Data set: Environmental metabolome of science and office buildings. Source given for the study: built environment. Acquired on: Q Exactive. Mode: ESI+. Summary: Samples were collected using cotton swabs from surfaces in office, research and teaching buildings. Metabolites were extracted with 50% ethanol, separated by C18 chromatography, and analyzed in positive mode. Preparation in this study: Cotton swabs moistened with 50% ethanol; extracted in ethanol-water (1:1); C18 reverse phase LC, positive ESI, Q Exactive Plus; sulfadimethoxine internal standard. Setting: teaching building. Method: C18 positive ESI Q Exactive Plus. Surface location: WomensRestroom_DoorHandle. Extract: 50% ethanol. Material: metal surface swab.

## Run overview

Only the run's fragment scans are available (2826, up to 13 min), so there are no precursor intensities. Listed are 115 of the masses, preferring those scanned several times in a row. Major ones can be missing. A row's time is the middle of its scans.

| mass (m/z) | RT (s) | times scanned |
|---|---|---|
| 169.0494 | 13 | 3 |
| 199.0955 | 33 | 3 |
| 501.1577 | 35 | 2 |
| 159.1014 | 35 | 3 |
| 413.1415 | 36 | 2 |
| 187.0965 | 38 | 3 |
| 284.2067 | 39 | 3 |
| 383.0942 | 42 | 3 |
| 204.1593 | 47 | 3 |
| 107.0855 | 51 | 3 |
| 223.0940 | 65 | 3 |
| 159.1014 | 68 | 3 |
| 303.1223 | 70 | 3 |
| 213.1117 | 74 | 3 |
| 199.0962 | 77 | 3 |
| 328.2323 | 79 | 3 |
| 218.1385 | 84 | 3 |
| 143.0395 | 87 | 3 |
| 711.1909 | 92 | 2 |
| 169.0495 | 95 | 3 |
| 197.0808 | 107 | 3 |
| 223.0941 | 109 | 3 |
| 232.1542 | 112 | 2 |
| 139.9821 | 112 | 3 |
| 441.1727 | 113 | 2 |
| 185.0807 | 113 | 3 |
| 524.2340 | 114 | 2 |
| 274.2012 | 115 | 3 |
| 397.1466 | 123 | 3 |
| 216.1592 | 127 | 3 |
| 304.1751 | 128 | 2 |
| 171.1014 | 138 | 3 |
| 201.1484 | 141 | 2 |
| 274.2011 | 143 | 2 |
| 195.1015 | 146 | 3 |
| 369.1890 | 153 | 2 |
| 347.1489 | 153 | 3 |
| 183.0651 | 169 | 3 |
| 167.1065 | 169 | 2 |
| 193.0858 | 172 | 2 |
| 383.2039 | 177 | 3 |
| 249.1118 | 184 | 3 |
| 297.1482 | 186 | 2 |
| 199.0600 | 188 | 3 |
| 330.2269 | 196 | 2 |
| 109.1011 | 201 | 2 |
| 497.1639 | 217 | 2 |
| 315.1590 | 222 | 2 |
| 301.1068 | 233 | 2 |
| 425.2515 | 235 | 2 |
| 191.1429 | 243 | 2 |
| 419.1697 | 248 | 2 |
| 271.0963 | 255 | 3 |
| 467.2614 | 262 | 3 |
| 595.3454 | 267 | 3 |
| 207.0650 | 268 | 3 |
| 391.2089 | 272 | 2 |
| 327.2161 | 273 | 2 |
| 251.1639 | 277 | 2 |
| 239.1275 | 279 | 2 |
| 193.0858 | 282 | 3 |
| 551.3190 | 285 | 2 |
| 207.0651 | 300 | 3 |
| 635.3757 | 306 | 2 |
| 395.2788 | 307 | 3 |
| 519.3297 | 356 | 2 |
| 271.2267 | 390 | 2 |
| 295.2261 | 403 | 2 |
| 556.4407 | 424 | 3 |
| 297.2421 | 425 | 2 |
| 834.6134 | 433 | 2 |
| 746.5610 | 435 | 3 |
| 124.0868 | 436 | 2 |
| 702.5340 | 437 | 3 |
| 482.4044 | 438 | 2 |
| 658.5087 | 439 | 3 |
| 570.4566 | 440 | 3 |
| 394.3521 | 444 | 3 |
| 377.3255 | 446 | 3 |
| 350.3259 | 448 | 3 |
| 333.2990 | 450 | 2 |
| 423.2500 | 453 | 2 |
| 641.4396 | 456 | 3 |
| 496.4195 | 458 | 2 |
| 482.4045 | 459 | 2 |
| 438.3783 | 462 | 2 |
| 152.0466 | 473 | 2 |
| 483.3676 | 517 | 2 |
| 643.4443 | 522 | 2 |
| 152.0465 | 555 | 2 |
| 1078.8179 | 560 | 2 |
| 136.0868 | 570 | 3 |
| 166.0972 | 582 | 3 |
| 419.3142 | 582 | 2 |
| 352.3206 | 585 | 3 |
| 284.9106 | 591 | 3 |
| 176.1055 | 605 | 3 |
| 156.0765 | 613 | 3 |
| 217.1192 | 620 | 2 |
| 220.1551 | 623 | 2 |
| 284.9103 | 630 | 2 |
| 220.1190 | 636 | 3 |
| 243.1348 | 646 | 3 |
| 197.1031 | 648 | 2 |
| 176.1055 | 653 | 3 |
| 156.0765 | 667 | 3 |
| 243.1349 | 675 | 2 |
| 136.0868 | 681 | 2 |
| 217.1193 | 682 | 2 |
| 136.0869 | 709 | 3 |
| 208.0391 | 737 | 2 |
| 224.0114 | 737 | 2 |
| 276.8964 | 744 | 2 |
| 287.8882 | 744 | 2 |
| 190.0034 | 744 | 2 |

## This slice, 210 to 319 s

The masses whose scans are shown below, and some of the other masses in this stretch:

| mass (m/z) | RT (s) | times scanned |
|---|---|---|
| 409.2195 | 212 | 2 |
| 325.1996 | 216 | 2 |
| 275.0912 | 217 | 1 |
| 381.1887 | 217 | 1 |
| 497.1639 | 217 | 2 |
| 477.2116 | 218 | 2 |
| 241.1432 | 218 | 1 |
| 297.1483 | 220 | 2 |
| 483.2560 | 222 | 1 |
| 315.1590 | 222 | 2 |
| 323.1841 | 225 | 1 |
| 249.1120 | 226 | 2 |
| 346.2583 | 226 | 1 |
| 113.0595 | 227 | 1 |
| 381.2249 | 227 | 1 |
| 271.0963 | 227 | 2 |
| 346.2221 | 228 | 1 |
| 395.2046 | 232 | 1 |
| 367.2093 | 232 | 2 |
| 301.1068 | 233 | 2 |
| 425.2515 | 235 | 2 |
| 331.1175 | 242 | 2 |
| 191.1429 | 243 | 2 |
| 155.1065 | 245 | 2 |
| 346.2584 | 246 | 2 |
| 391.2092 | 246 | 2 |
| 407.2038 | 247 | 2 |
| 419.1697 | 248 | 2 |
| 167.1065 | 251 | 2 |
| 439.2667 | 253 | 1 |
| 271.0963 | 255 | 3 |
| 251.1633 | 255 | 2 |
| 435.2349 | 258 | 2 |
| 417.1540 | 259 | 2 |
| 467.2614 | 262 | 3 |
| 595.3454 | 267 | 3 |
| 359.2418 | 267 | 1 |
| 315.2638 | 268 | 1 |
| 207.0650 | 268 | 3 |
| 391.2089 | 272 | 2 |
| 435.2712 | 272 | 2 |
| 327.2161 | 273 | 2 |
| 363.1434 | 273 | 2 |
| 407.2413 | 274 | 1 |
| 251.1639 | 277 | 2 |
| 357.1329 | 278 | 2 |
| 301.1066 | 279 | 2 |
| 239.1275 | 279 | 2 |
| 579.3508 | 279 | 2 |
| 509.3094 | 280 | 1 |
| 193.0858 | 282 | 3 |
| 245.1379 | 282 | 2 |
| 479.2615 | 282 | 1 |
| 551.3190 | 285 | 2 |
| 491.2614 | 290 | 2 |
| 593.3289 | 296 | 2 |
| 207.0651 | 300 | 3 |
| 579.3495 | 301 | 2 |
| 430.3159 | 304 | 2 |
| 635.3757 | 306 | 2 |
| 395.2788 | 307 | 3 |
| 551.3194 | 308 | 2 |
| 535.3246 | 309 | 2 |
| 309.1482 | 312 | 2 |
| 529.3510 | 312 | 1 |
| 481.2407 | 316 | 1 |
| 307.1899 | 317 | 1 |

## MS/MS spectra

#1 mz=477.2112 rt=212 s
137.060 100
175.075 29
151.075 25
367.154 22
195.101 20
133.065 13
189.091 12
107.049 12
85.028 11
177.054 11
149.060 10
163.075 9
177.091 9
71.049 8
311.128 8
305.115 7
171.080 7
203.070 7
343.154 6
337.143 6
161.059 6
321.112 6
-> C25H33O9+; most likely C25H32O9 as [M+H]+. No structure assigned.
Peak assignments: 71.049 = C4H7O+; 85.028 = C4H5O2+; 107.049 = C7H7O+; 133.065 = C9H9O+; 137.060 = C8H9O2+; 149.060 = C9H9O2+; 151.075 = C9H11O2+; 161.059 = C10H9O2+; 163.075 = C10H11O2+; 171.080 = C12H11O+; 175.075 = C11H11O2+; 177.054 = C10H9O3+; 177.091 = C11H13O2+; 189.091 = C12H13O2+; 195.101 = C11H15O3+; 203.070 = C12H11O3+; 311.128 = C19H19O4+ loss of C6H14O5; 343.154 = C20H23O5+ loss of C5H10O4; 367.154 = C22H23O5+

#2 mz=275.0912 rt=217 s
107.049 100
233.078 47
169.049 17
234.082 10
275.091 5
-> Likely phloretin, O=C(CCc1ccc(O)cc1)c1c(O)cc(O)cc1O (C15H14O5, [M+H]+). Likely class: Linear 1,3-diarylpropanoids.
Ranked candidates for C15H14O5 [M+H]+: 0.90 phloretin, O=C(CCc1ccc(O)cc1)c1c(O)cc(O)cc1O; 0.10 something else
Peak assignments: 107.049 = C7H7O+ hydroxybenzyl; 169.049 = C8H9O4+ (*CC(=O)c1c(O)cc(O)cc1O); 275.091 = precursor

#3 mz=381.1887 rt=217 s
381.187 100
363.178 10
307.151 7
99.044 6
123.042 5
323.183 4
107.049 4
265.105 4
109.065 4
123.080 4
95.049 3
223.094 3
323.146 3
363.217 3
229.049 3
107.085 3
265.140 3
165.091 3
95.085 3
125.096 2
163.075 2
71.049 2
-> Ion formula probably C18H30NaO7+.
Peak assignments: 71.049 = C4H7O+; 95.049 = C6H7O+; 95.085 = C7H11+; 99.044 = C5H7O2+; 107.049 = C7H7O+; 107.085 = C8H11+; 109.065 = C7H9O+; 123.042 = C5H8NaO2+; 163.075 = C10H11O2+; 165.091 = C10H13O2+; 223.094 = C10H16NaO4+ loss of C8H14O3; 265.105 = C12H18NaO5+ loss of C6H12O2; 307.151 = C15H24NaO5+ loss of C3H6O2; 323.146 = C15H24NaO6+ loss of C3H6O; 323.183 = C16H28NaO5+ loss of C2H2O2; 363.178 = C18H28NaO6+ loss of H2O; 381.187 = precursor

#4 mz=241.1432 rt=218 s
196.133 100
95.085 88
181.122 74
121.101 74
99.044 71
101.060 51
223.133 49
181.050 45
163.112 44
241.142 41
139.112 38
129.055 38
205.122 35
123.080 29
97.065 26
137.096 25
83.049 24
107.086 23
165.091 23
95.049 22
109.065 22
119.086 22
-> The ion is C13H21O4+.
Peak assignments: 83.049 = C5H7O+ loss of C8H14O3; 95.049 = C6H7O+ loss of C7H14O3; 95.085 = C7H11+ loss of C6H10O4; 97.065 = C6H9O+ loss of C7H12O3; 99.044 = C5H7O2+ loss of C8H14O2; 101.060 = C5H9O2+ loss of C8H12O2; 107.086 = C8H11+ loss of C5H10O4; 109.065 = C7H9O+ loss of C6H12O3; 119.086 = C9H11+ loss of C4H10O4; 129.055 = C6H9O3+ loss of C7H12O; 137.096 = C9H13O+ loss of C4H8O3; 139.112 = C9H15O+ loss of C4H6O3; 163.112 = C11H15O+ loss of C2H6O3; 165.091 = C10H13O2+ loss of C3H8O2; 181.122 = C11H17O2+ loss of C2H4O2; 205.122 = C13H17O2+ loss of 2 H2O; 223.133 = C13H19O3+ loss of H2O; 241.142 = precursor

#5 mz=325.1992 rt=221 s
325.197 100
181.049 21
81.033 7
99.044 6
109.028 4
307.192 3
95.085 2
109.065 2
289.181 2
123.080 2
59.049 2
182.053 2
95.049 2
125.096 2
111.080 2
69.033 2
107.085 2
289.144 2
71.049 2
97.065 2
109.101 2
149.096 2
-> Fragments with one fitting formula: 149.096 C10H13O+, 111.080 C7H11O+, 109.101 C8H13+, 109.065 C7H9O+, 109.028 C6H5O2+, 107.085 C8H11+, 99.044 C5H7O2+, 97.065 C6H9O+, 95.085 C7H11+, 95.049 C6H7O+, 81.033 C5H5O+, 71.049 C4H7O+, 69.033 C4H5O+, 59.049 C3H7O+.

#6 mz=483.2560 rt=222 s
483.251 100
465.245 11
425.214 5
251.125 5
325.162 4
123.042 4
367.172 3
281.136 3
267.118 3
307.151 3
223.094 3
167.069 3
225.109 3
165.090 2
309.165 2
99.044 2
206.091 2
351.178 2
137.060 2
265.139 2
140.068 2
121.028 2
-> Neutral losses: H2O to 465.245. Fragments with one fitting formula: 137.060 C8H9O2+, 99.044 C5H7O2+.

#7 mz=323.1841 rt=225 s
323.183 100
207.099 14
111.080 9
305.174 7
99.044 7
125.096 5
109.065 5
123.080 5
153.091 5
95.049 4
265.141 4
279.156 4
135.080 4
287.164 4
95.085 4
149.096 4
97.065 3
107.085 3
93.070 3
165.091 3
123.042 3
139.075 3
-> Neutral losses: H2O to 305.174, 2 H2O to 287.164. Fragments with one fitting formula: 149.096 C10H13O+, 135.080 C9H11O+, 111.080 C7H11O+, 109.065 C7H9O+, 107.085 C8H11+, 99.044 C5H7O2+, 97.065 C6H9O+, 95.085 C7H11+, 95.049 C6H7O+, 93.070 C7H9+.

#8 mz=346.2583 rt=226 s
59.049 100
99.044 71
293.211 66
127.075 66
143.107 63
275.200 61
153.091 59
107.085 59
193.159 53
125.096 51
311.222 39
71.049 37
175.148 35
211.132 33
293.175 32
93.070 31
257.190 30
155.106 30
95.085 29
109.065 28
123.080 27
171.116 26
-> C18H36NO5+; most likely C18H32O5 as [M+NH4]+. No structure assigned.
Peak assignments: 59.049 = C3H7O+; 71.049 = C4H7O+; 93.070 = C7H9+; 95.085 = C7H11+; 99.044 = C5H7O2+; 107.085 = C8H11+; 109.065 = C7H9O+; 127.075 = C7H11O2+; 143.107 = C8H15O2+; 153.091 = C9H13O2+; 155.106 = C9H15O2+ loss of C9H21NO3; 171.116 = C13H15+; 175.148 = C13H19+; 257.190 = C18H25O+; 275.200 = C18H27O2+; 293.211 = C18H29O3+ loss of 2 H2O + NH3; 311.222 = C18H31O4+ loss of H2O + NH3

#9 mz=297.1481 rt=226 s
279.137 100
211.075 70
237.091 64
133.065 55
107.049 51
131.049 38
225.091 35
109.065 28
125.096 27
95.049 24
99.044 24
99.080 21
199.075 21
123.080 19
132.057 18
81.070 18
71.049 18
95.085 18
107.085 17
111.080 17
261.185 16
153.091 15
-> C19H21O3+; most likely C19H20O3 as [M+H]+. No structure assigned.
Peak assignments: 71.049 = C4H7O+; 81.070 = C6H9+; 95.049 = C6H7O+; 95.085 = C7H11+; 99.044 = C5H7O2+ loss of C14H14O; 99.080 = C6H11O+ loss of C13H10O2; 107.049 = C7H7O+ loss of C12H14O2; 107.085 = C8H11+ loss of C11H10O3; 109.065 = C7H9O+ loss of C12H12O2; 111.080 = C7H11O+ loss of C12H10O2; 131.049 = C9H7O+ loss of C10H14O2; 132.057 = C9H8O+•; 133.065 = C9H9O+ loss of C10H12O2; 153.091 = C9H13O2+ loss of C10H8O; 199.075 = C13H11O2+ loss of C6H10O; 211.075 = C14H11O2+ loss of C5H10O; 225.091 = C15H13O2+ loss of C4H8O; 237.091 = C16H13O2+ loss of C3H8O

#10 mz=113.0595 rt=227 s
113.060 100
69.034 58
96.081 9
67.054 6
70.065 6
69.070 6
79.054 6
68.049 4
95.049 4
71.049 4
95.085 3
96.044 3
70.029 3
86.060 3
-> Neutral losses: CO2 to 69.070, CH2O2 to 67.054. Fragments with one fitting formula: 95.049 C6H7O+, 79.054 C6H7+, 71.049 C4H7O+, 69.070 C5H9+, 69.034 C4H5O+, 68.049 C4H6N+, 67.054 C5H7+.

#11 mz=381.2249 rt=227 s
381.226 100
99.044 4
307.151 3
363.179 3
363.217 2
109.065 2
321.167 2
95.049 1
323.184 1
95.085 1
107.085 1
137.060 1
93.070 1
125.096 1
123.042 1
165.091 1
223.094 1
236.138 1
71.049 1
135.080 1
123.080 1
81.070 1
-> Fragments with one fitting formula: 135.080 C9H11O+, 109.065 C7H9O+, 107.085 C8H11+, 99.044 C5H7O2+, 95.085 C7H11+, 95.049 C6H7O+, 93.070 C7H9+, 81.070 C6H9+, 71.049 C4H7O+.

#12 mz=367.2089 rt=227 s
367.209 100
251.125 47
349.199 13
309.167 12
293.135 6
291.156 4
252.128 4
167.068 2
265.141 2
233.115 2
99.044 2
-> C18H32NaO6+; most likely C18H32O6 as [M+Na]+. No structure assigned.
Peak assignments: 99.044 = C5H7O2+; 167.068 = C7H12NaO3+; 233.115 = C12H18NaO3+ loss of C6H14O3; 251.125 = C12H20NaO4+ loss of C6H12O2; 265.141 = C13H22NaO4+ loss of C5H10O2; 291.156 = C15H24NaO4+ loss of C3H8O2; 293.135 = C14H22NaO5+ loss of C4H10O; 309.167 = C15H26NaO5+ loss of C3H6O; 349.199 = C18H30NaO5+ loss of H2O; 367.209 = precursor

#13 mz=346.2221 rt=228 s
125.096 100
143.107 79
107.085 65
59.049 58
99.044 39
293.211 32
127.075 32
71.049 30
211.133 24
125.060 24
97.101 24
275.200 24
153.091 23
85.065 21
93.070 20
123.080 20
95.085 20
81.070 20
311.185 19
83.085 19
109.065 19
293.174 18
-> C17H32NO6+; most likely C17H28O6 as [M+NH4]+. No structure assigned.
Peak assignments: 59.049 = C3H7O+; 71.049 = C4H7O+; 81.070 = C6H9+; 83.085 = C6H11+; 85.065 = C5H9O+; 93.070 = C7H9+; 95.085 = C7H11+; 97.101 = C7H13+; 99.044 = C5H7O2+; 107.085 = C8H11+; 109.065 = C7H9O+; 125.060 = C7H9O2+; 127.075 = C7H11O2+; 143.107 = C8H15O2+; 153.091 = C9H13O2+ loss of C8H19NO4; 211.133 = C12H19O3+ loss of C5H13NO3; 293.174 = C17H25O4+ loss of 2 H2O + NH3; 311.185 = C17H27O5+ loss of H2O + NH3

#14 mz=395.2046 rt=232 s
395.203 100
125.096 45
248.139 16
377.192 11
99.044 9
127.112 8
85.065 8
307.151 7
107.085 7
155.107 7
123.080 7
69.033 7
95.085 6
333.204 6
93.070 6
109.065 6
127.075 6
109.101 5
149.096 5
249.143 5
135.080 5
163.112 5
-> Fragments with one fitting formula: 163.112 C11H15O+, 155.107 C9H15O2+, 149.096 C10H13O+, 135.080 C9H11O+, 127.112 C8H15O+, 127.075 C7H11O2+, 109.101 C8H13+, 109.065 C7H9O+, 107.085 C8H11+, 99.044 C5H7O2+, 95.085 C7H11+, 93.070 C7H9+, 85.065 C5H9O+, 69.033 C4H5O+.

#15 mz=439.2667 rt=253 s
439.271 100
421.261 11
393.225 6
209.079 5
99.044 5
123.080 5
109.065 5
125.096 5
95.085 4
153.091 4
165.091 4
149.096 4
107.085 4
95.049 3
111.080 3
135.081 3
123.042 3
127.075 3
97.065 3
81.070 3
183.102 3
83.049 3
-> Neutral losses: C2H6O to 393.225. Fragments with one fitting formula: 153.091 C9H13O2+, 149.096 C10H13O+, 135.081 C9H11O+, 127.075 C7H11O2+, 111.080 C7H11O+, 109.065 C7H9O+, 107.085 C8H11+, 99.044 C5H7O2+, 97.065 C6H9O+, 95.085 C7H11+, 95.049 C6H7O+, 83.049 C5H7O+, 81.070 C6H9+.

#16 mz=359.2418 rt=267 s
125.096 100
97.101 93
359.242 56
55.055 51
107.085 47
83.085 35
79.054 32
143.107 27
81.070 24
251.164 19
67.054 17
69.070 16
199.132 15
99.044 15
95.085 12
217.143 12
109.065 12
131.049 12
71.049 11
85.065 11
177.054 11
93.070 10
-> Ion formula probably C19H35O6+. Another ion of the same compound would help confirm this.
Peak assignments: 55.055 = C4H7+; 67.054 = C5H7+; 69.070 = C5H9+; 71.049 = C4H7O+; 79.054 = C6H7+; 81.070 = C6H9+; 83.085 = C6H11+; 85.065 = C5H9O+; 93.070 = C7H9+; 95.085 = C7H11+; 97.101 = C7H13+; 99.044 = C5H7O2+; 107.085 = C8H11+; 109.065 = C7H9O+; 131.049 = C9H7O+; 143.107 = C8H15O2+; 177.054 = C10H9O3+; 199.132 = C11H19O3+ loss of C8H16O3; 217.143 = C11H21O4+ loss of C8H14O2; 359.242 = precursor

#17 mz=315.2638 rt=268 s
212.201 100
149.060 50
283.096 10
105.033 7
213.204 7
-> The ion is C17H35N2O3+.
Ranked candidates for C17H34N2O3 [M+H]+: 0.53 2-[3-(decanoylamino)propyl-dimethylazaniumyl]acetate, CCCCCCCCCC(=O)NCCC[N+](C)(C)CC(=O)[O-]; 0.47 something else
Peak assignments: 105.033 = C7H5O+; 149.060 = C9H9O2+; 212.201 = C13H26NO+ loss of C4H9NO2

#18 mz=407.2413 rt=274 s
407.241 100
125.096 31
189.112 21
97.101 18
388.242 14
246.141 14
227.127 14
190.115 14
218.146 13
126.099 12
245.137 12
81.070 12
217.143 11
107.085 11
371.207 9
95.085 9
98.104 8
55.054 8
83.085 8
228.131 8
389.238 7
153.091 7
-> Fragments with one fitting formula: 153.091 C9H13O2+, 107.085 C8H11+, 97.101 C7H13+, 95.085 C7H11+, 83.085 C6H11+, 81.070 C6H9+, 55.054 C4H7+.

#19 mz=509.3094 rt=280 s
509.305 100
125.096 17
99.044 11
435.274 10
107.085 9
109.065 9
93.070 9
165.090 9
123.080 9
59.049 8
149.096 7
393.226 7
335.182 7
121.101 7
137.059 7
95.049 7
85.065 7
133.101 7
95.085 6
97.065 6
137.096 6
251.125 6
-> Ranked ion formulas (unconfirmed): C28H45O8+ 0.54. Assuming C28H45O8+: assigned product ions: 435.274 C25H39O6+, 393.226 C22H33O6+, 165.090 C10H13O2+, 149.096 C10H13O+, 137.096 C9H13O+, 137.059 C8H9O2+, 133.101 C10H13+, 109.065 C7H9O+, 107.085 C8H11+, 99.044 C5H7O2+, 97.065 C6H9O+, 95.085 C7H11+, 95.049 C6H7O+, 93.070 C7H9+, 85.065 C5H9O+, 59.049 C3H7O+.

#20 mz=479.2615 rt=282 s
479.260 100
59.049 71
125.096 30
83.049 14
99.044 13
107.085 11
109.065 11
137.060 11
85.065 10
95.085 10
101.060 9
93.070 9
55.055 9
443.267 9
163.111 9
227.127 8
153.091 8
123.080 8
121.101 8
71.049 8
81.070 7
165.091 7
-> Ranked ion formulas (unconfirmed): C24H40NaO8+ 0.19. Fragments with one fitting formula: 163.111 C11H15O+, 153.091 C9H13O2+, 137.060 C8H9O2+, 109.065 C7H9O+, 107.085 C8H11+, 101.060 C5H9O2+, 99.044 C5H7O2+, 95.085 C7H11+, 93.070 C7H9+, 85.065 C5H9O+, 83.049 C5H7O+, 81.070 C6H9+, 71.049 C4H7O+, 59.049 C3H7O+, 55.055 C4H7+.

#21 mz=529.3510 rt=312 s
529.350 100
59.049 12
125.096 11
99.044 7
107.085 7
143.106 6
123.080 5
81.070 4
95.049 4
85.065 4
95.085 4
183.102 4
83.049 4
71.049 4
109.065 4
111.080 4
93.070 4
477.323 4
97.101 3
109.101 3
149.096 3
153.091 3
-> Ranked ion formulas (unconfirmed): C32H49O6+ 0.83. Assuming C32H49O6+: peaks explained: 183.102 C10H15O3+, 153.091 C9H13O2+, 149.096 C10H13O+, 143.106 C8H15O2+, 111.080 C7H11O+, 109.101 C8H13+, 109.065 C7H9O+, 107.085 C8H11+, 99.044 C5H7O2+, 97.101 C7H13+, 95.085 C7H11+, 95.049 C6H7O+, 93.070 C7H9+, 85.065 C5H9O+, 83.049 C5H7O+, 81.070 C6H9+, 71.049 C4H7O+, 59.049 C3H7O+.

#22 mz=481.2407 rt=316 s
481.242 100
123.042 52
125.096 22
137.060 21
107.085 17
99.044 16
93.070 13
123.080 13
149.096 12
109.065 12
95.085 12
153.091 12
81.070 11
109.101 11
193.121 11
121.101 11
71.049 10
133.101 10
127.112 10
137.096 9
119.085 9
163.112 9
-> The ion is C23H38NaO9+. Another ion of the same compound would help confirm this.
Peak assignments: 71.049 = C4H7O+; 81.070 = C6H9+; 93.070 = C7H9+; 95.085 = C7H11+; 99.044 = C5H7O2+; 107.085 = C8H11+; 109.065 = C7H9O+; 109.101 = C8H13+; 119.085 = C9H11+; 123.042 = C5H8NaO2+; 127.112 = C8H15O+; 133.101 = C10H13+; 137.060 = C8H9O2+; 137.096 = C9H13O+; 149.096 = C10H13O+; 153.091 = C9H13O2+; 163.112 = C11H15O+; 481.242 = precursor

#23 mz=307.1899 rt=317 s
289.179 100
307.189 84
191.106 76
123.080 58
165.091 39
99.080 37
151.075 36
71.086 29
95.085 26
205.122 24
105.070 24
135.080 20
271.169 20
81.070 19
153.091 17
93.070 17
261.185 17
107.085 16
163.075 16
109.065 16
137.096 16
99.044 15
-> The ion is C18H27O4+.
Peak assignments: 71.086 = C5H11+; 81.070 = C6H9+; 93.070 = C7H9+; 95.085 = C7H11+; 99.044 = C5H7O2+; 99.080 = C6H11O+; 105.070 = C8H9+; 107.085 = C8H11+; 109.065 = C7H9O+ loss of C11H18O3; 135.080 = C9H11O+ loss of C9H16O3; 137.096 = C9H13O+ loss of C9H14O3; 151.075 = C9H11O2+ loss of C9H16O2; 153.091 = C9H13O2+ loss of C9H14O2; 163.075 = C10H11O2+ loss of C8H16O2; 165.091 = C10H13O2+ loss of C8H14O2; 191.106 = C12H15O2+ loss of C6H12O2; 205.122 = C13H17O2+ loss of C5H10O2; 261.185 = C17H25O2+ loss of CH2O2; 271.169 = C18H23O2+ loss of 2 H2O; 289.179 = C18H25O3+ loss of H2O; 307.189 = precursor

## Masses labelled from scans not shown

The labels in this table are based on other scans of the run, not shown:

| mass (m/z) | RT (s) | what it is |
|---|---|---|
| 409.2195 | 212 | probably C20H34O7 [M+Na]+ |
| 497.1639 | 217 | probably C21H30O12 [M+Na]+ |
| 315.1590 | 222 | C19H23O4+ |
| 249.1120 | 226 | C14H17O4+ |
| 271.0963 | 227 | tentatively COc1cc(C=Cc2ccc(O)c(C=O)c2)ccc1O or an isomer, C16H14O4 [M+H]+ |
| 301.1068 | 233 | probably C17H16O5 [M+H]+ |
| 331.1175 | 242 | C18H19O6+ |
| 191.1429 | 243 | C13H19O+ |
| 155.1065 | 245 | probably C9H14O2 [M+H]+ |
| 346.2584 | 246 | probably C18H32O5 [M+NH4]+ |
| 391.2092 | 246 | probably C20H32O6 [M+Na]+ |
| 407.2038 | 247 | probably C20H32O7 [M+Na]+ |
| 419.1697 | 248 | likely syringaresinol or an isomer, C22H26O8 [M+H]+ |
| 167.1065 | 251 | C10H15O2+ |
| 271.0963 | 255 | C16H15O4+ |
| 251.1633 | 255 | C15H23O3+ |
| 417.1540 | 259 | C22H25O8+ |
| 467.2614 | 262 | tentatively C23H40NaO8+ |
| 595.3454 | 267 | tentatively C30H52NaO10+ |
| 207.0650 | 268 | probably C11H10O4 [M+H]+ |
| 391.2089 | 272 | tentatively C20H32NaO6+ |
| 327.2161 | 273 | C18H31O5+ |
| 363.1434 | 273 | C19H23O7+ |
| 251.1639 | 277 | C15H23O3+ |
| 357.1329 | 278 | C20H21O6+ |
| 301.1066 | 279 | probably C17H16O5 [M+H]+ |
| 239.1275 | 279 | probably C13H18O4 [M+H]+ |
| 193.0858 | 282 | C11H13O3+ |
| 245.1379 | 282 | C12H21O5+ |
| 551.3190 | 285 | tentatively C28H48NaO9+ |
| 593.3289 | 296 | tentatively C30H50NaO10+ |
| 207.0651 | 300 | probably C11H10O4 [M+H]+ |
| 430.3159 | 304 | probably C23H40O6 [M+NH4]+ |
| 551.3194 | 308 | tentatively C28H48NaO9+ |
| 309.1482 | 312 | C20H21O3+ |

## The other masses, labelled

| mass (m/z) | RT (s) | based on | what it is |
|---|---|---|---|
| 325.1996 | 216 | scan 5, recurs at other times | not assigned (perhaps background, or a peak's tail) |
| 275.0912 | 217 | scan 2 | likely phloretin, C15H14O5 [M+H]+ |
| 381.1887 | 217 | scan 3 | tentatively C18H30NaO7+ |
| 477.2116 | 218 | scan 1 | probably C25H32O9 [M+H]+ |
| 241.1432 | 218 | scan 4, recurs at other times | C13H21O4+ (perhaps background, or a peak's tail) |
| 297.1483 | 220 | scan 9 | probably C19H20O3 [M+H]+ |
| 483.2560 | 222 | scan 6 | not assigned |
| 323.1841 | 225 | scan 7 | not assigned |
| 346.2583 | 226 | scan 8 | probably C18H32O5 [M+NH4]+ |
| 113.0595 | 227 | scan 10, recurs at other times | not assigned (perhaps background, or a peak's tail) |
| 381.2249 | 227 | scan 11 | not assigned |
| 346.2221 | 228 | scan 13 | probably C17H28O6 [M+NH4]+ |
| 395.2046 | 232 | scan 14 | not assigned |
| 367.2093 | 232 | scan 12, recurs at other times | probably C18H32O6 [M+Na]+ (perhaps background, or a peak's tail) |
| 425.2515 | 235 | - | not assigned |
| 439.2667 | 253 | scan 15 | not assigned |
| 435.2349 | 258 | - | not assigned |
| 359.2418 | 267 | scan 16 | tentatively C19H35O6+ |
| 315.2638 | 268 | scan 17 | C17H35N2O3+ |
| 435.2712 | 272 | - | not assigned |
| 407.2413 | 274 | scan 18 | not assigned |
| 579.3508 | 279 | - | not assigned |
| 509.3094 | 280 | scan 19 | not assigned |
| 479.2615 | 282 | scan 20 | not assigned |
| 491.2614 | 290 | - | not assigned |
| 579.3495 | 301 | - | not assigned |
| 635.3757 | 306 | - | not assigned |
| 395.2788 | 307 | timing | probably [M+H-H2O]+ of the molecule that gives 430.3159 (C23H40O6) |
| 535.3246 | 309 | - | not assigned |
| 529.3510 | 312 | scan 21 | not assigned |
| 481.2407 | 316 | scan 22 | probably C23H38NaO9+ |
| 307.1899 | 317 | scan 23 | C18H27O4+ |

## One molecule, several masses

- At 304 s, 2 masses probably come from one molecule, C23H40O6: 430.3159 [M+NH4]+ and 395.2788 [M+H-H2O]+.